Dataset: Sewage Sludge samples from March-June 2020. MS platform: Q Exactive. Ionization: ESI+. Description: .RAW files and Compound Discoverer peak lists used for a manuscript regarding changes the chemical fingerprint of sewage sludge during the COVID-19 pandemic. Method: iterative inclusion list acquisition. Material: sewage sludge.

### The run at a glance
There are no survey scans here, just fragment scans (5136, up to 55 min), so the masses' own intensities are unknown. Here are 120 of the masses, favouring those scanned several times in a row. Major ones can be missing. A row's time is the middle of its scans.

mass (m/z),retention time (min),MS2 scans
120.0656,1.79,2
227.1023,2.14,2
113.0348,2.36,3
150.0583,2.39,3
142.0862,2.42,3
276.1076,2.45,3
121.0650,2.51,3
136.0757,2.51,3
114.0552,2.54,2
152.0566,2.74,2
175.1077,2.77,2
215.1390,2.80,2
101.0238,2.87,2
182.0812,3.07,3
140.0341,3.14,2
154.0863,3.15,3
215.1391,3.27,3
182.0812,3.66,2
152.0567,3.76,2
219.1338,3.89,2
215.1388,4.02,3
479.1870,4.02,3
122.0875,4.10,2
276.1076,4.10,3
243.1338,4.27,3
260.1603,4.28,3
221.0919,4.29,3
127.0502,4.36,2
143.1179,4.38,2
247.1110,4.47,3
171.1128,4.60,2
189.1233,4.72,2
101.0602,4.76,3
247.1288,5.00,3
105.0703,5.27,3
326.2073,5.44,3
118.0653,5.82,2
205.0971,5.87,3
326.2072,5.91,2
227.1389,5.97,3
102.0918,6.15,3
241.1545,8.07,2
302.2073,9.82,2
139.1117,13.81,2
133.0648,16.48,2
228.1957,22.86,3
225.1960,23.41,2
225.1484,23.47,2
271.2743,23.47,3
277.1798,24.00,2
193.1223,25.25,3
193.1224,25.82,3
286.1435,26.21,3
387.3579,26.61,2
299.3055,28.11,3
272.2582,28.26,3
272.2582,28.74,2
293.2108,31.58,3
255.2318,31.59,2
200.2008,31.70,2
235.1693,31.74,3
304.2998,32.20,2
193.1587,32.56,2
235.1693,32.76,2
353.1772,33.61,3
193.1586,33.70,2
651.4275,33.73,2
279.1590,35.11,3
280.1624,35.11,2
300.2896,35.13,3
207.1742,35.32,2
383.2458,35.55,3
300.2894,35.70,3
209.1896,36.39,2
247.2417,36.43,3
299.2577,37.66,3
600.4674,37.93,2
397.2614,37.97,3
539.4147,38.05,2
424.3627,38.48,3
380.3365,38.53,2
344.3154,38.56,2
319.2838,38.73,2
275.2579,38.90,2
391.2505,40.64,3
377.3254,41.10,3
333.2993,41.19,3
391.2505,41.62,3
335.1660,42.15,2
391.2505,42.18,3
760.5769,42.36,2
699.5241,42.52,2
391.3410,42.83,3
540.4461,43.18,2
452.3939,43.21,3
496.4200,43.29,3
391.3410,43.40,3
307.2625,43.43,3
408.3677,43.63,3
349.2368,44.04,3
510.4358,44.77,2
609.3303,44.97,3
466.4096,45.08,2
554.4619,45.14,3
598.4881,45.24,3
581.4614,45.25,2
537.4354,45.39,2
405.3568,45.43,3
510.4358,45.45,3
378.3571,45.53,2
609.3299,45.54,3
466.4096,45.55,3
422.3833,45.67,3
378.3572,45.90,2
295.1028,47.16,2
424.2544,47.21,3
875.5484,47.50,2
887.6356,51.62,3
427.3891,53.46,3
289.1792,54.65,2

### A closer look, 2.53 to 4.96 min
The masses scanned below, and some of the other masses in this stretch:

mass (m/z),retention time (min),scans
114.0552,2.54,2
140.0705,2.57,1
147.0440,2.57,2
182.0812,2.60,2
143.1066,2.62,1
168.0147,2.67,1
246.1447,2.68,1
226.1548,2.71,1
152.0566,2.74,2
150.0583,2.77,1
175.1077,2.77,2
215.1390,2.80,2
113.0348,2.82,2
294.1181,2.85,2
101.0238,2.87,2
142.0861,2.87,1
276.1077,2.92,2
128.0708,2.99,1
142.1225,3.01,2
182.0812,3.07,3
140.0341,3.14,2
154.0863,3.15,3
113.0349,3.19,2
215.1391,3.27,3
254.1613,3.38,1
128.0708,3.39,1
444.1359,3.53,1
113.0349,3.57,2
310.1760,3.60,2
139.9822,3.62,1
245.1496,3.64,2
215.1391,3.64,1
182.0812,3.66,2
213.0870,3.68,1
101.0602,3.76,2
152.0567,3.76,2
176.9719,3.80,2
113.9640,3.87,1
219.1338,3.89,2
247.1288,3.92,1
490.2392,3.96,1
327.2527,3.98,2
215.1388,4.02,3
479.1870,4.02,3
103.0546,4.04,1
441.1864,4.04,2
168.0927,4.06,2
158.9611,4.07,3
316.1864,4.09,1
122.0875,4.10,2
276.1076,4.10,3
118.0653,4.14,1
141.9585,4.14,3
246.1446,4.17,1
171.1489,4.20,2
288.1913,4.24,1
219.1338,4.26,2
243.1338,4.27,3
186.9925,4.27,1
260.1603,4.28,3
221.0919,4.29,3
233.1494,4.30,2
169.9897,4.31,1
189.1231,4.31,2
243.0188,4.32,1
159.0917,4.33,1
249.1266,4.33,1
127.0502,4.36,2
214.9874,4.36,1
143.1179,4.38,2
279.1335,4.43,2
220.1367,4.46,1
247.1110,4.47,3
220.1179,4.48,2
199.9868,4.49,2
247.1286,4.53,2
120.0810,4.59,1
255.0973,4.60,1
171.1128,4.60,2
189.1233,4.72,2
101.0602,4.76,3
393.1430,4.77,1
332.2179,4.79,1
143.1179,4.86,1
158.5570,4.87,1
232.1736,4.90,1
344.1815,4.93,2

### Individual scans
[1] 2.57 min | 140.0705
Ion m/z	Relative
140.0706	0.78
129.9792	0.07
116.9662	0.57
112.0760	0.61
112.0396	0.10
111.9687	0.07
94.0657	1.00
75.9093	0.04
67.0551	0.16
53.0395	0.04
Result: Ion formula C7H10NO2+; adduct and structure open.
Fragment ions:
140.0706: precursor
112.0760: C6H10NO+ (loss of CO)
112.0396: C5H6NO2+ (loss of C2H4)
94.0657: C6H8N+ (loss of CH2O2)
67.0551: C5H7+ (loss of C2H3NO2)

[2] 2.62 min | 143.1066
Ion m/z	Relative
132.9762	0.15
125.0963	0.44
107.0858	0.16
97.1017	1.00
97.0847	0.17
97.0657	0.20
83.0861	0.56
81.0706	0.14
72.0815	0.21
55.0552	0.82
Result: Ion C8H15O2+, likely [M+H]+ of C8H14O2; structure open.
Fragment ions:
125.0963: C8H13O+ (loss of H2O)
107.0858: C8H11+ (loss of 2 H2O)
97.1017: C7H13+ (loss of CH2O2)
97.0657: C6H9O+ (loss of C2H6O)
83.0861: C6H11+ (loss of C2H4O2)
81.0706: C6H9+ (loss of C2H6O2)
55.0552: C4H7+ (loss of C4H8O2)
Candidates for C8H14O2 [M+H]+, with the chance of each:
0.35 CCCC1CCCC(=O)O1
0.16 gamma-Octanolactone, CCCCC1CCC(=O)O1
0.49 not listed

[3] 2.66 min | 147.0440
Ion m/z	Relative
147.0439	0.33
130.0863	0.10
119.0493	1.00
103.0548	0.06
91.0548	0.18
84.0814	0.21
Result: Formula only (level 4): ion C9H7O2+; adduct uncertain.
Fragment ions:
147.0439: precursor
119.0493: C8H7O+ (loss of CO)
103.0548: C8H7+ (loss of CO2)
91.0548: C7H7+ (loss of C2O2)

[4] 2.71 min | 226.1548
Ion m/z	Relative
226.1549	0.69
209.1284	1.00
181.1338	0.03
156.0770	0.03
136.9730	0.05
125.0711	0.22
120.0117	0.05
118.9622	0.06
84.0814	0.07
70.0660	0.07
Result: Ion C11H20N3O2+, likely [M+H]+ of C11H19N3O2; structure open.
Fragment ions:
226.1549: precursor
209.1284: C11H17N2O2+ (loss of NH3)
125.0711: C6H9N2O+
84.0814: C5H10N+
70.0660: C4H8N+
Candidates for C11H19N3O2 [M+H]+, with the chance of each:
0.40 NCCCCC1NC(=O)C2CCCN2C1=O
0.60 not listed

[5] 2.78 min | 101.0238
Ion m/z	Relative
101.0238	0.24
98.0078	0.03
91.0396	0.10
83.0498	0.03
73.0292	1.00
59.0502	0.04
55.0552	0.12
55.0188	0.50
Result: Ion formula C4H5O3+; adduct and structure open.
Fragment ions:
101.0238: precursor
73.0292: C3H5O2+ (loss of CO)
55.0188: C3H3O+ (loss of CH2O2)

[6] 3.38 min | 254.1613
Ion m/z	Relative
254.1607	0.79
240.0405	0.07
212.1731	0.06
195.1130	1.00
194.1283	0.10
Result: Ion formula probably C11H20N5O2+. This scan alone may not settle the call.
Fragment ions:
254.1607: precursor
195.1130: C10H15N2O2+ (loss of CH5N3)
Candidates for C11H19N5O2 [M+H]+, with the chance of each:
0.37 Verpacamide A, NC(N)=NCCCC1NC(=O)C2CCCN2C1=O
0.63 not listed

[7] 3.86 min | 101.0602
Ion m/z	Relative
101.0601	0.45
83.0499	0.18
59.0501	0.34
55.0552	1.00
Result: Neutral losses: H2O to 83.0499, C2H2O to 59.0501, CH2O2 to 55.0552. By mass alone: 83.0499 C5H7O+. No confident formula. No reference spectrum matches.

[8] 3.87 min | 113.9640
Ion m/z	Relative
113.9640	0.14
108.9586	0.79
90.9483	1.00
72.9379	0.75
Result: Likely iron adduct ion: FeC2H4NO+.

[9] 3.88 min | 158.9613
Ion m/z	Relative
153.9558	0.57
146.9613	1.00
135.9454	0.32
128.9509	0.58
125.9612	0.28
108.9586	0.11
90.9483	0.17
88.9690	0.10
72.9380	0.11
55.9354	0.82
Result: Reads as salt cluster ion.

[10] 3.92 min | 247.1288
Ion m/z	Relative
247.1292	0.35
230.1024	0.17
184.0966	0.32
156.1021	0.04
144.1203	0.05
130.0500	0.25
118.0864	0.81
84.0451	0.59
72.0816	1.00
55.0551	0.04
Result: Likely gamma-glutamylvaline, CC(C)C(NC(=O)CCC(N)C(=O)O)C(=O)O (C10H18N2O5, [M+H]+).
Fragment ions:
247.1292: precursor
230.1024: C10H16NO5+ (loss of NH3)
184.0966: C9H14NO3+ (loss of CH5NO2)
130.0500: C5H8NO3+ from *C(=O)CCC(N)C(=O)O
118.0864: C5H12NO2+ from *NC(C(=O)O)C(C)C
84.0451: C4H6NO+
72.0816: C4H10N+ valine immonium
55.0551: C4H7+
Candidates for C10H18N2O5 [M+H]+, with the chance of each:
0.71 gamma-glutamylvaline, CC(C)C(NC(=O)CCC(N)C(=O)O)C(=O)O
0.04 2-amino-5-[[(1S)-1-carboxybutyl]amino]-5-oxopentanoic acid, CCCC(NC(=O)CCC(N)C(=O)O)C(=O)O
0.25 not listed

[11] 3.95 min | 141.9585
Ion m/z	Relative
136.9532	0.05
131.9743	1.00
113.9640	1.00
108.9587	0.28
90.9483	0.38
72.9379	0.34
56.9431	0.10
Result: Reads as inorganic or metal-containing ion.

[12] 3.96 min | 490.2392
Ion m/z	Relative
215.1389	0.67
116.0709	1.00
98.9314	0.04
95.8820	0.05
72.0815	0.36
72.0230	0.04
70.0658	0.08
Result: Ion formula probably C21H36N3O10+.
Fragment ions:
215.1389: C10H19N2O3+
116.0709: C5H10NO2+
72.0815: C4H10N+
70.0658: C4H8N+

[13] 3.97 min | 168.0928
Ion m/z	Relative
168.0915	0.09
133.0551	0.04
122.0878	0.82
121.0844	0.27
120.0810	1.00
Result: Neutral losses: CH2O2 to 122.0878. No confident formula. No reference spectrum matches.

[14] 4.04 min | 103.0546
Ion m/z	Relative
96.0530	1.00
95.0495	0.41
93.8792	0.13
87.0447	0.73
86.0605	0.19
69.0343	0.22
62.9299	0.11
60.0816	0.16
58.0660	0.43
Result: Ion formula probably C8H7+. Possibly formed in the source. Some main peaks are unassigned, so the spectrum may be mixed.

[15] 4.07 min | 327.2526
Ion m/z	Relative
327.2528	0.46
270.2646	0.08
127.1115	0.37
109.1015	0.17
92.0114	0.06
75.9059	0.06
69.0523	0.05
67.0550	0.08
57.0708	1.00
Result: Ion formula probably C19H35O4+.
Fragment ions:
327.2528: precursor
127.1115: C8H15O+
109.1015: C8H13+
67.0550: C5H7+
57.0708: C4H9+

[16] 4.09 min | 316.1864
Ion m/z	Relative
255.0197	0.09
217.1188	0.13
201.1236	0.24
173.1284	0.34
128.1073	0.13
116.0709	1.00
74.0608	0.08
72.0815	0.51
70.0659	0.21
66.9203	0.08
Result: Tentatively Thr-Val-Pro, CC(C)C(NC(=O)C(N)C(C)O)C(=O)N1CCCC1C(=O)O or a related isomer (C14H25N3O5, [M+H]+).
Fragment ions:
217.1188: C9H17N2O4+ (loss of C5H9NO)
201.1236: C9H17N2O3+
173.1284: C8H17N2O2+
128.1073: C7H14NO+
116.0709: C5H10NO2+
74.0608: C3H8NO+
72.0815: C4H10N+
70.0659: C4H8N+
Candidates for C14H25N3O5 [M+H]+, with the chance of each:
0.24 Thr-Val-Pro, CC(C)C(NC(=O)C(N)C(C)O)C(=O)N1CCCC1C(=O)O
0.09 Val-Thr-Pro, CC(C)C(N)C(=O)NC(C(=O)N1CCCC1C(=O)O)C(C)O
0.67 not listed

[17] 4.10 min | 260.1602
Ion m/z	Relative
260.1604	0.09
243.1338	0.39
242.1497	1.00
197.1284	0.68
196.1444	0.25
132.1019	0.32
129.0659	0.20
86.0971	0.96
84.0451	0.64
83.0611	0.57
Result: Ion C11H22N3O4+, likely [M+H]+ of C11H21N3O4; structure open.
Fragment ions:
260.1604: precursor
243.1338: C11H19N2O4+ (loss of NH3)
197.1284: C10H17N2O2+ (loss of CH5NO2)
196.1444: C10H18N3O+ (loss of CH2O2 + H2O)
132.1019: C6H14NO2+
129.0659: C5H9N2O2+
86.0971: C5H12N+
84.0451: C4H6NO+
83.0611: C4H7N2+
Candidates for C11H21N3O4 [M+H]+, with the chance of each:
0.10 Gln-Ile, CCC(C)C(NC(=O)C(N)CCC(N)=O)C(=O)O
0.06 Gln-Leu, CC(C)CC(NC(=O)C(N)CCC(N)=O)C(=O)O
0.84 not listed

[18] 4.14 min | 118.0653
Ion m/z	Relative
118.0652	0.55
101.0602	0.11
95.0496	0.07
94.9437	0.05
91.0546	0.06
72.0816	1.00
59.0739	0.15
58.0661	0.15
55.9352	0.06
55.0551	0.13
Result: Ion formula C8H8N+; adduct and structure open.

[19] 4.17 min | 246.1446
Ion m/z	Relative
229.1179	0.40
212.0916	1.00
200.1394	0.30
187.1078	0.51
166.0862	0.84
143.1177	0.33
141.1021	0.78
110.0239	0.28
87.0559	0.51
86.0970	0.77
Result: Ion C10H20N3O4+, likely [M+H]+ of C10H19N3O4; structure open. Likely class: Carboxylic acids and derivatives.
Fragment ions:
200.1394: C9H18N3O2+ (loss of CH2O2)
187.1078: C8H15N2O3+ (loss of C2H5NO)
166.0862: C9H12NO2+
143.1177: C7H15N2O+
141.1021: C7H13N2O+
110.0239: C5H4NO2+
87.0559: C3H7N2O+
86.0970: C5H12N+
Candidates for C10H19N3O4 [M+H]+, with the chance of each:
0.18 Asparaginyl-Isoleucine, CCC(C)C(NC(=O)C(N)CC(N)=O)C(=O)O
0.04 Asn-Leu, CC(C)CC(NC(=O)C(N)CC(N)=O)C(=O)O
0.78 not listed

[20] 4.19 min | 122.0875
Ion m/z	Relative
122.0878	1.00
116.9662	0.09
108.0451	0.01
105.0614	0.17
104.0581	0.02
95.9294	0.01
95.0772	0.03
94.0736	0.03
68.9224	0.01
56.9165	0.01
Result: Neutral losses: NH3 to 105.0614, HCN to 95.0772. No confident formula. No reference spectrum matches.

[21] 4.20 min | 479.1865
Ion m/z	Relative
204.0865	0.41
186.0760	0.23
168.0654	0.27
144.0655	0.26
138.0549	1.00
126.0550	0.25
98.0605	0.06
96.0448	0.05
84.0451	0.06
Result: [M+H-H2O]+ of C19H32N2O13; probably (NAG)(NAM)-None, CC(=O)NC1C(OC2C(CO)OC(O)C(NC(C)=O)C2OC(C)C(=O)O)OC(CO)C(O)C1O or a near isomer.
Fragment ions:
204.0865: C8H14NO5+
186.0760: C8H12NO4+
168.0654: C8H10NO3+
144.0655: C6H10NO3+
138.0549: C7H8NO2+
126.0550: C6H8NO2+
98.0605: C5H8NO+
96.0448: C5H6NO+
84.0451: C4H6NO+
Candidates, with the chance of each:
0.48 (NAG)(NAM)-None, CC(=O)NC1C(OC2C(CO)OC(O)C(NC(C)=O)C2OC(C)C(=O)O)OC(CO)C(O)C1O as [M+H-H2O]+
0.07 (NAG)(anNAM)-None, CC(=O)NC1C(OC2C3COC(O3)C(NC(C)=O)C2OC(C)C(=O)O)OC(CO)C(O)C1O as [M+H]+
0.07 beta-MurNAc-(1->4)-GlcpNAc, CC(=O)NC1C(O)OC(CO)C(OC2OC(CO)C(O)C(OC(C)C(=O)O)C2NC(C)=O)C1O as [M+H-H2O]+
0.03 CC(=O)NC1C(OC(=O)C(C)OC2C(O)C(CO)OC(O)C2NC(C)=O)OC(CO)C(O)C1O as [M+H-H2O]+
0.35 not listed

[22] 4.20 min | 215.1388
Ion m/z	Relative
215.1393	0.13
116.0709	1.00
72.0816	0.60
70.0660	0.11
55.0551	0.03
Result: [M+H]+ of C10H18N2O3; probably Valylproline, CC(C)C(N)C(=O)N1CCCC1C(=O)O or a near isomer. Likely class: Carboxylic acids and derivatives.
Fragment ions:
215.1393: precursor
116.0709: C5H10NO2+ (loss of C5H9NO)
72.0816: C4H10N+
70.0660: C4H8N+

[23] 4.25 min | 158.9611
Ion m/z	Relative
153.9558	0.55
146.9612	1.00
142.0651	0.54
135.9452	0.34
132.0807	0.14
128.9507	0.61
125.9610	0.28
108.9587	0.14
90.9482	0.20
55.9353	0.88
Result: Reads as inorganic or metal-containing ion.

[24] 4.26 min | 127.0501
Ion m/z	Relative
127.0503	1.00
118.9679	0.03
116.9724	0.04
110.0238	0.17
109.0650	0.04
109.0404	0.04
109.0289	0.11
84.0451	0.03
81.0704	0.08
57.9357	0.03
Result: Ion C5H7N2O2+, likely [M+H]+ of C5H6N2O2; structure open.

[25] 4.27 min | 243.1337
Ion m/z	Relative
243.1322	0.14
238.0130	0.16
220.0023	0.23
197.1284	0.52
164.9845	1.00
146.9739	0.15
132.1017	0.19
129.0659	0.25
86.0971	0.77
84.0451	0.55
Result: Elutes with scan 17, and the two masses fit one molecule, C11H21N3O4, as [M+H]+ there and [M+H-NH3]+ here. The ion is then C11H19N2O4+.
Fragment ions:
243.1322: precursor
197.1284: C10H17N2O2+ (loss of CH2O2)
132.1017: C6H14NO2+
129.0659: C5H9N2O2+
86.0971: C5H12N+
84.0451: C4H6NO+
Candidates, with the chance of each:
0.15 glutamylisoleucine, CCC(C)C(NC(=O)C(N)CCC(=O)O)C(=O)O as [M+H-H2O]+
0.03 Pyroglutamylleucine, CC(C)CC(NC(=O)C1CCC(=O)N1)C(=O)O as [M+H]+
0.82 not listed

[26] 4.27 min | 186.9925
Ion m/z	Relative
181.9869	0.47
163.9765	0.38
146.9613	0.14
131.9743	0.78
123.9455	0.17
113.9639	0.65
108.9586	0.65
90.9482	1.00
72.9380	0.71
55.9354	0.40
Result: Reads as inorganic or metal-containing ion.

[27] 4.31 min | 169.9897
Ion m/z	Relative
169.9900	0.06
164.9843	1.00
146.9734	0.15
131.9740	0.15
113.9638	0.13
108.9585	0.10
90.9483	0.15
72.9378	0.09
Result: Reads as inorganic or metal-containing ion.

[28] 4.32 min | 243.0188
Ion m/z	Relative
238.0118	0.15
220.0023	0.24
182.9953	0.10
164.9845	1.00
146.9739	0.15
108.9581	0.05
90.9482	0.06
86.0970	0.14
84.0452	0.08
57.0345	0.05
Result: Likely iron adduct ion: FeC8H13NO4+.

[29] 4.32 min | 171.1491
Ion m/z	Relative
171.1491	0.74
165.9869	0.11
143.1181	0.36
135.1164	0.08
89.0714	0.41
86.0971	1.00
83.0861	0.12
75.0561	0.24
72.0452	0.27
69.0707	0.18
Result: Ion C9H19N2O+, likely [M+H]+ of C9H18N2O; structure open.
Fragment ions:
171.1491: precursor
143.1181: C7H15N2O+ (loss of C2H4)
89.0714: C3H9N2O+ (loss of C6H10)
86.0971: C5H12N+ (loss of C4H7NO)
83.0861: C6H11+ (loss of C3H8N2O)
75.0561: C2H7N2O+ (loss of C7H12)
72.0452: C3H6NO+ (loss of C6H13N)
69.0707: C5H9+

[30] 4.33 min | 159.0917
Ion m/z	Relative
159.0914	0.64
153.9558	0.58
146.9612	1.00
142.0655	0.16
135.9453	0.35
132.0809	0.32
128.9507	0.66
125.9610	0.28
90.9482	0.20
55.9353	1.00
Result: Reads as inorganic or metal-containing ion.

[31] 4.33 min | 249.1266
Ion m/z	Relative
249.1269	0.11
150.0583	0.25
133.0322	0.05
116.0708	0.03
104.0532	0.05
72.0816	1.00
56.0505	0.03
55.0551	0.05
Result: C10H20N2O3S, [M+H]+, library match (level 2). SMILES CSCCC(NC(=O)C(N)C(C)C)C(=O)O.
Fragment ions:
249.1269: precursor
150.0583: C5H12NO2S+ from *NC(CCSC)C(=O)O
133.0322: C5H9O2S+ from *C(CCSC)C(=O)O
104.0532: C4H10NS+
72.0816: C4H10N+ valine immonium
56.0505: C3H6N+
55.0551: C4H7+

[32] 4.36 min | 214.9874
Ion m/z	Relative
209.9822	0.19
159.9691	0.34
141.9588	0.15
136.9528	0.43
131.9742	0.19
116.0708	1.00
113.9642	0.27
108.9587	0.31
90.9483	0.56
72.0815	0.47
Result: Reads as inorganic or metal-containing ion.

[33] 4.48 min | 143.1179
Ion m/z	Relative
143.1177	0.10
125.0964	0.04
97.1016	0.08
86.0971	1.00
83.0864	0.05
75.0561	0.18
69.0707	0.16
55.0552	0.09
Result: Ion formula C7H15N2O+; adduct and structure open. Possibly formed in the source.
Fragment ions:
143.1177: precursor
86.0971: C5H12N+ (loss of C2H3NO)
83.0864: C6H11+ (loss of CH4N2O)
75.0561: C2H7N2O+ (loss of C5H8)
69.0707: C5H9+ (loss of C2H6N2O)
55.0552: C4H7+ (loss of C3H8N2O)

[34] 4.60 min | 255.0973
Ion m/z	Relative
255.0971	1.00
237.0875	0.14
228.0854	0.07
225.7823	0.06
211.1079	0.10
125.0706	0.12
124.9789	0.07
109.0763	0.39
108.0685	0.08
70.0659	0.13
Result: Ion formula probably C11H15N2O5+.
Fragment ions:
255.0971: precursor
237.0875: C11H13N2O4+ (loss of H2O)
211.1079: C10H15N2O3+ (loss of CO2)
125.0706: C6H9N2O+
109.0763: C6H9N2+
108.0685: C6H8N2+•
70.0659: C4H8N+

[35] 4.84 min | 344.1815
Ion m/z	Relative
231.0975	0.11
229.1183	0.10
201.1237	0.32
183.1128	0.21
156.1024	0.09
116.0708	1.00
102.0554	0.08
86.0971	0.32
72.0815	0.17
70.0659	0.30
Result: Ion C15H26N3O6+, likely [M+H]+ of C15H25N3O6; structure open.
Fragment ions:
231.0975: C9H15N2O5+
229.1183: C10H17N2O4+
201.1237: C9H17N2O3+
183.1128: C9H15N2O2+
156.1024: C8H14NO2+
116.0708: C5H10NO2+
102.0554: C4H8NO2+
86.0971: C5H12N+
72.0815: C4H10N+
70.0659: C4H8N+
Candidates for C15H25N3O6 [M+H]+, with the chance of each:
0.49 Ile-Asp-Pro, CCC(C)C(N)C(=O)NC(CC(=O)O)C(=O)N1CCCC1C(=O)O
0.11 Leu-Asp-Pro, CC(C)CC(N)C(=O)NC(CC(=O)O)C(=O)N1CCCC1C(=O)O
0.40 not listed

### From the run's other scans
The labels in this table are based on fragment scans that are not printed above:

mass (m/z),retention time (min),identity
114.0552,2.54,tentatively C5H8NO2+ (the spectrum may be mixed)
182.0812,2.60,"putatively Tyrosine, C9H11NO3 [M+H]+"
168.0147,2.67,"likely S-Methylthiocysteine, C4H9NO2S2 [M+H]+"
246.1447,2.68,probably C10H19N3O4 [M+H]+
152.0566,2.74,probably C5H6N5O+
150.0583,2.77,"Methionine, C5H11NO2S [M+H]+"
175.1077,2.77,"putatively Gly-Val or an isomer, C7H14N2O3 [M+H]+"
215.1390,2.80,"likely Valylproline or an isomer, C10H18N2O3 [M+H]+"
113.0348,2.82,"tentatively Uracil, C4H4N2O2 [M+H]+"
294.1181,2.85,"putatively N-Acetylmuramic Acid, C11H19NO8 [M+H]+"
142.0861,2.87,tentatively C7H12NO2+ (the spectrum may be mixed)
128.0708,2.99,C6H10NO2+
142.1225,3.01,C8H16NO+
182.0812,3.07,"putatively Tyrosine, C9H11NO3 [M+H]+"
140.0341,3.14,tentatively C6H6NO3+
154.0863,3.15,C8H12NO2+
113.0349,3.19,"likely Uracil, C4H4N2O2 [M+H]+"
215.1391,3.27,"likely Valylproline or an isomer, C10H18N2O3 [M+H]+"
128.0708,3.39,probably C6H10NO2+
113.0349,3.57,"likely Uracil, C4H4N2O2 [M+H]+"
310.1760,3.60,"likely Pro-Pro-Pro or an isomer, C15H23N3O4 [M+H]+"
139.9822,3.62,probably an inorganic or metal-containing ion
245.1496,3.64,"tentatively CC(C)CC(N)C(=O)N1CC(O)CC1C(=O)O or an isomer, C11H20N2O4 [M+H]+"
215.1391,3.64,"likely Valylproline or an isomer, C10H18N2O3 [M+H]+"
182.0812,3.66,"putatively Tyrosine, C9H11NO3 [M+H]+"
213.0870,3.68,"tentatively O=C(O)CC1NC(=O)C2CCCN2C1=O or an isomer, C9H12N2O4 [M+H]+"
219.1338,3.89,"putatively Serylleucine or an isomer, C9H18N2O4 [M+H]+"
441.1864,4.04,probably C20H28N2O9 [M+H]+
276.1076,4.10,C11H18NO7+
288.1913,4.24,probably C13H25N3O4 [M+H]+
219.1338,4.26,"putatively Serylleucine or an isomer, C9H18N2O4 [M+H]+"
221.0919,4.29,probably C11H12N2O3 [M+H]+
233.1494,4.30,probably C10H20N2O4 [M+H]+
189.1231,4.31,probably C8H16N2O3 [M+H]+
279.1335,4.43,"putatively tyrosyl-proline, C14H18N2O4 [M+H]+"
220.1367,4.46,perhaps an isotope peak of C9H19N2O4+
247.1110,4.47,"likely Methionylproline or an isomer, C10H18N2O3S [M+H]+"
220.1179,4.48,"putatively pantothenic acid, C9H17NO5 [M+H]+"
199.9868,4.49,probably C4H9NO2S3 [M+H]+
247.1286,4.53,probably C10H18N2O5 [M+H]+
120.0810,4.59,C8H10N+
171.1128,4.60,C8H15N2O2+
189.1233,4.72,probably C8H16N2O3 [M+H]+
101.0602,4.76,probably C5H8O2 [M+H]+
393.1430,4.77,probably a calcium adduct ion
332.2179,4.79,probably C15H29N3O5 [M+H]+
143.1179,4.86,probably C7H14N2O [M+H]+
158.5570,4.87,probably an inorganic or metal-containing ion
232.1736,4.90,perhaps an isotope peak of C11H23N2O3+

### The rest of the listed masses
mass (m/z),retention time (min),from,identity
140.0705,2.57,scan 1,C7H10NO2+
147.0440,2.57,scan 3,C9H7O2+
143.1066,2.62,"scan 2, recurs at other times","probably C8H14O2 [M+H]+ (perhaps background, or a peak's tail)"
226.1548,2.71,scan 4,probably C11H19N3O2 [M+H]+
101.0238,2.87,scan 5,C4H5O3+
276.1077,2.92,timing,probably [M+H-H2O]+ of the molecule that gives 294.1181 (putatively N-Acetylmuramic Acid)
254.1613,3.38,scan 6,tentatively C11H20N5O2+
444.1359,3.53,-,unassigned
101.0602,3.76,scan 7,unassigned
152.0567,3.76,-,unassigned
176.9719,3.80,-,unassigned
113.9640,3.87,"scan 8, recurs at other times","probably an iron adduct ion (perhaps background, or a peak's tail)"
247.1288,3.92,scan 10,"likely gamma-glutamylvaline, C10H18N2O5 [M+H]+"
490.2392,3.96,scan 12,tentatively C21H36N3O10+
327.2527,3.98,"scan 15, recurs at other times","tentatively C19H35O4+ (perhaps background, or a peak's tail)"
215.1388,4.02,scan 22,"likely Valylproline or an isomer, C10H18N2O3 [M+H]+"
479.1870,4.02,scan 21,"likely (NAG)(NAM)-None or an isomer, C19H32N2O13 [M+H-H2O]+"
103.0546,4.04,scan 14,tentatively C8H7+ (the spectrum may be mixed)
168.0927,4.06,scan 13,unassigned
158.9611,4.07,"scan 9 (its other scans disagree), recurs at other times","probably a salt cluster ion (perhaps background, or a peak's tail)"
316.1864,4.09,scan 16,"tentatively Thr-Val-Pro or an isomer, C14H25N3O5 [M+H]+"
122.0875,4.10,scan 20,unassigned
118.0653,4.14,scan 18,probably C8H8N+
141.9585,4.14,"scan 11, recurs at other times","probably an inorganic or metal-containing ion (perhaps background, or a peak's tail)"
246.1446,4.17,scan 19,probably C10H19N3O4 [M+H]+
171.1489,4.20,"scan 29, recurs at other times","probably C9H18N2O [M+H]+ (perhaps background, or a peak's tail)"
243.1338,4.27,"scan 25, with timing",probably [M+H-NH3]+ of the molecule that gives 260.1603 (C11H21N3O4)
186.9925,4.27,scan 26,probably an inorganic or metal-containing ion
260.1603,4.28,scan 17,probably C11H21N3O4 [M+H]+
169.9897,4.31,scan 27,probably an inorganic or metal-containing ion
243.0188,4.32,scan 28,probably an iron adduct ion
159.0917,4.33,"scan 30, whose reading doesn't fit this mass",unassigned
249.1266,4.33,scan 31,"putatively CSCCC(NC(=O)C(N)C(C)C)C(=O)O, C10H20N2O3S [M+H]+"
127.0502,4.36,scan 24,probably C5H6N2O2 [M+H]+
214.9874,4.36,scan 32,probably an inorganic or metal-containing ion
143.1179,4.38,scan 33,C7H15N2O+
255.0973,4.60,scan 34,tentatively C11H15N2O5+
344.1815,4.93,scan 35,probably C15H25N3O6 [M+H]+

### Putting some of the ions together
- At 2.85 min, 2 masses probably come from one molecule, putatively N-Acetylmuramic Acid (C11H19NO8): 294.1181 [M+H]+ and 276.1077 [M+H-H2O]+.
- At 4.28 min, 2 masses probably come from one molecule, C11H21N3O4: 260.1603 [M+H]+ and 243.1338 [M+H-NH3]+.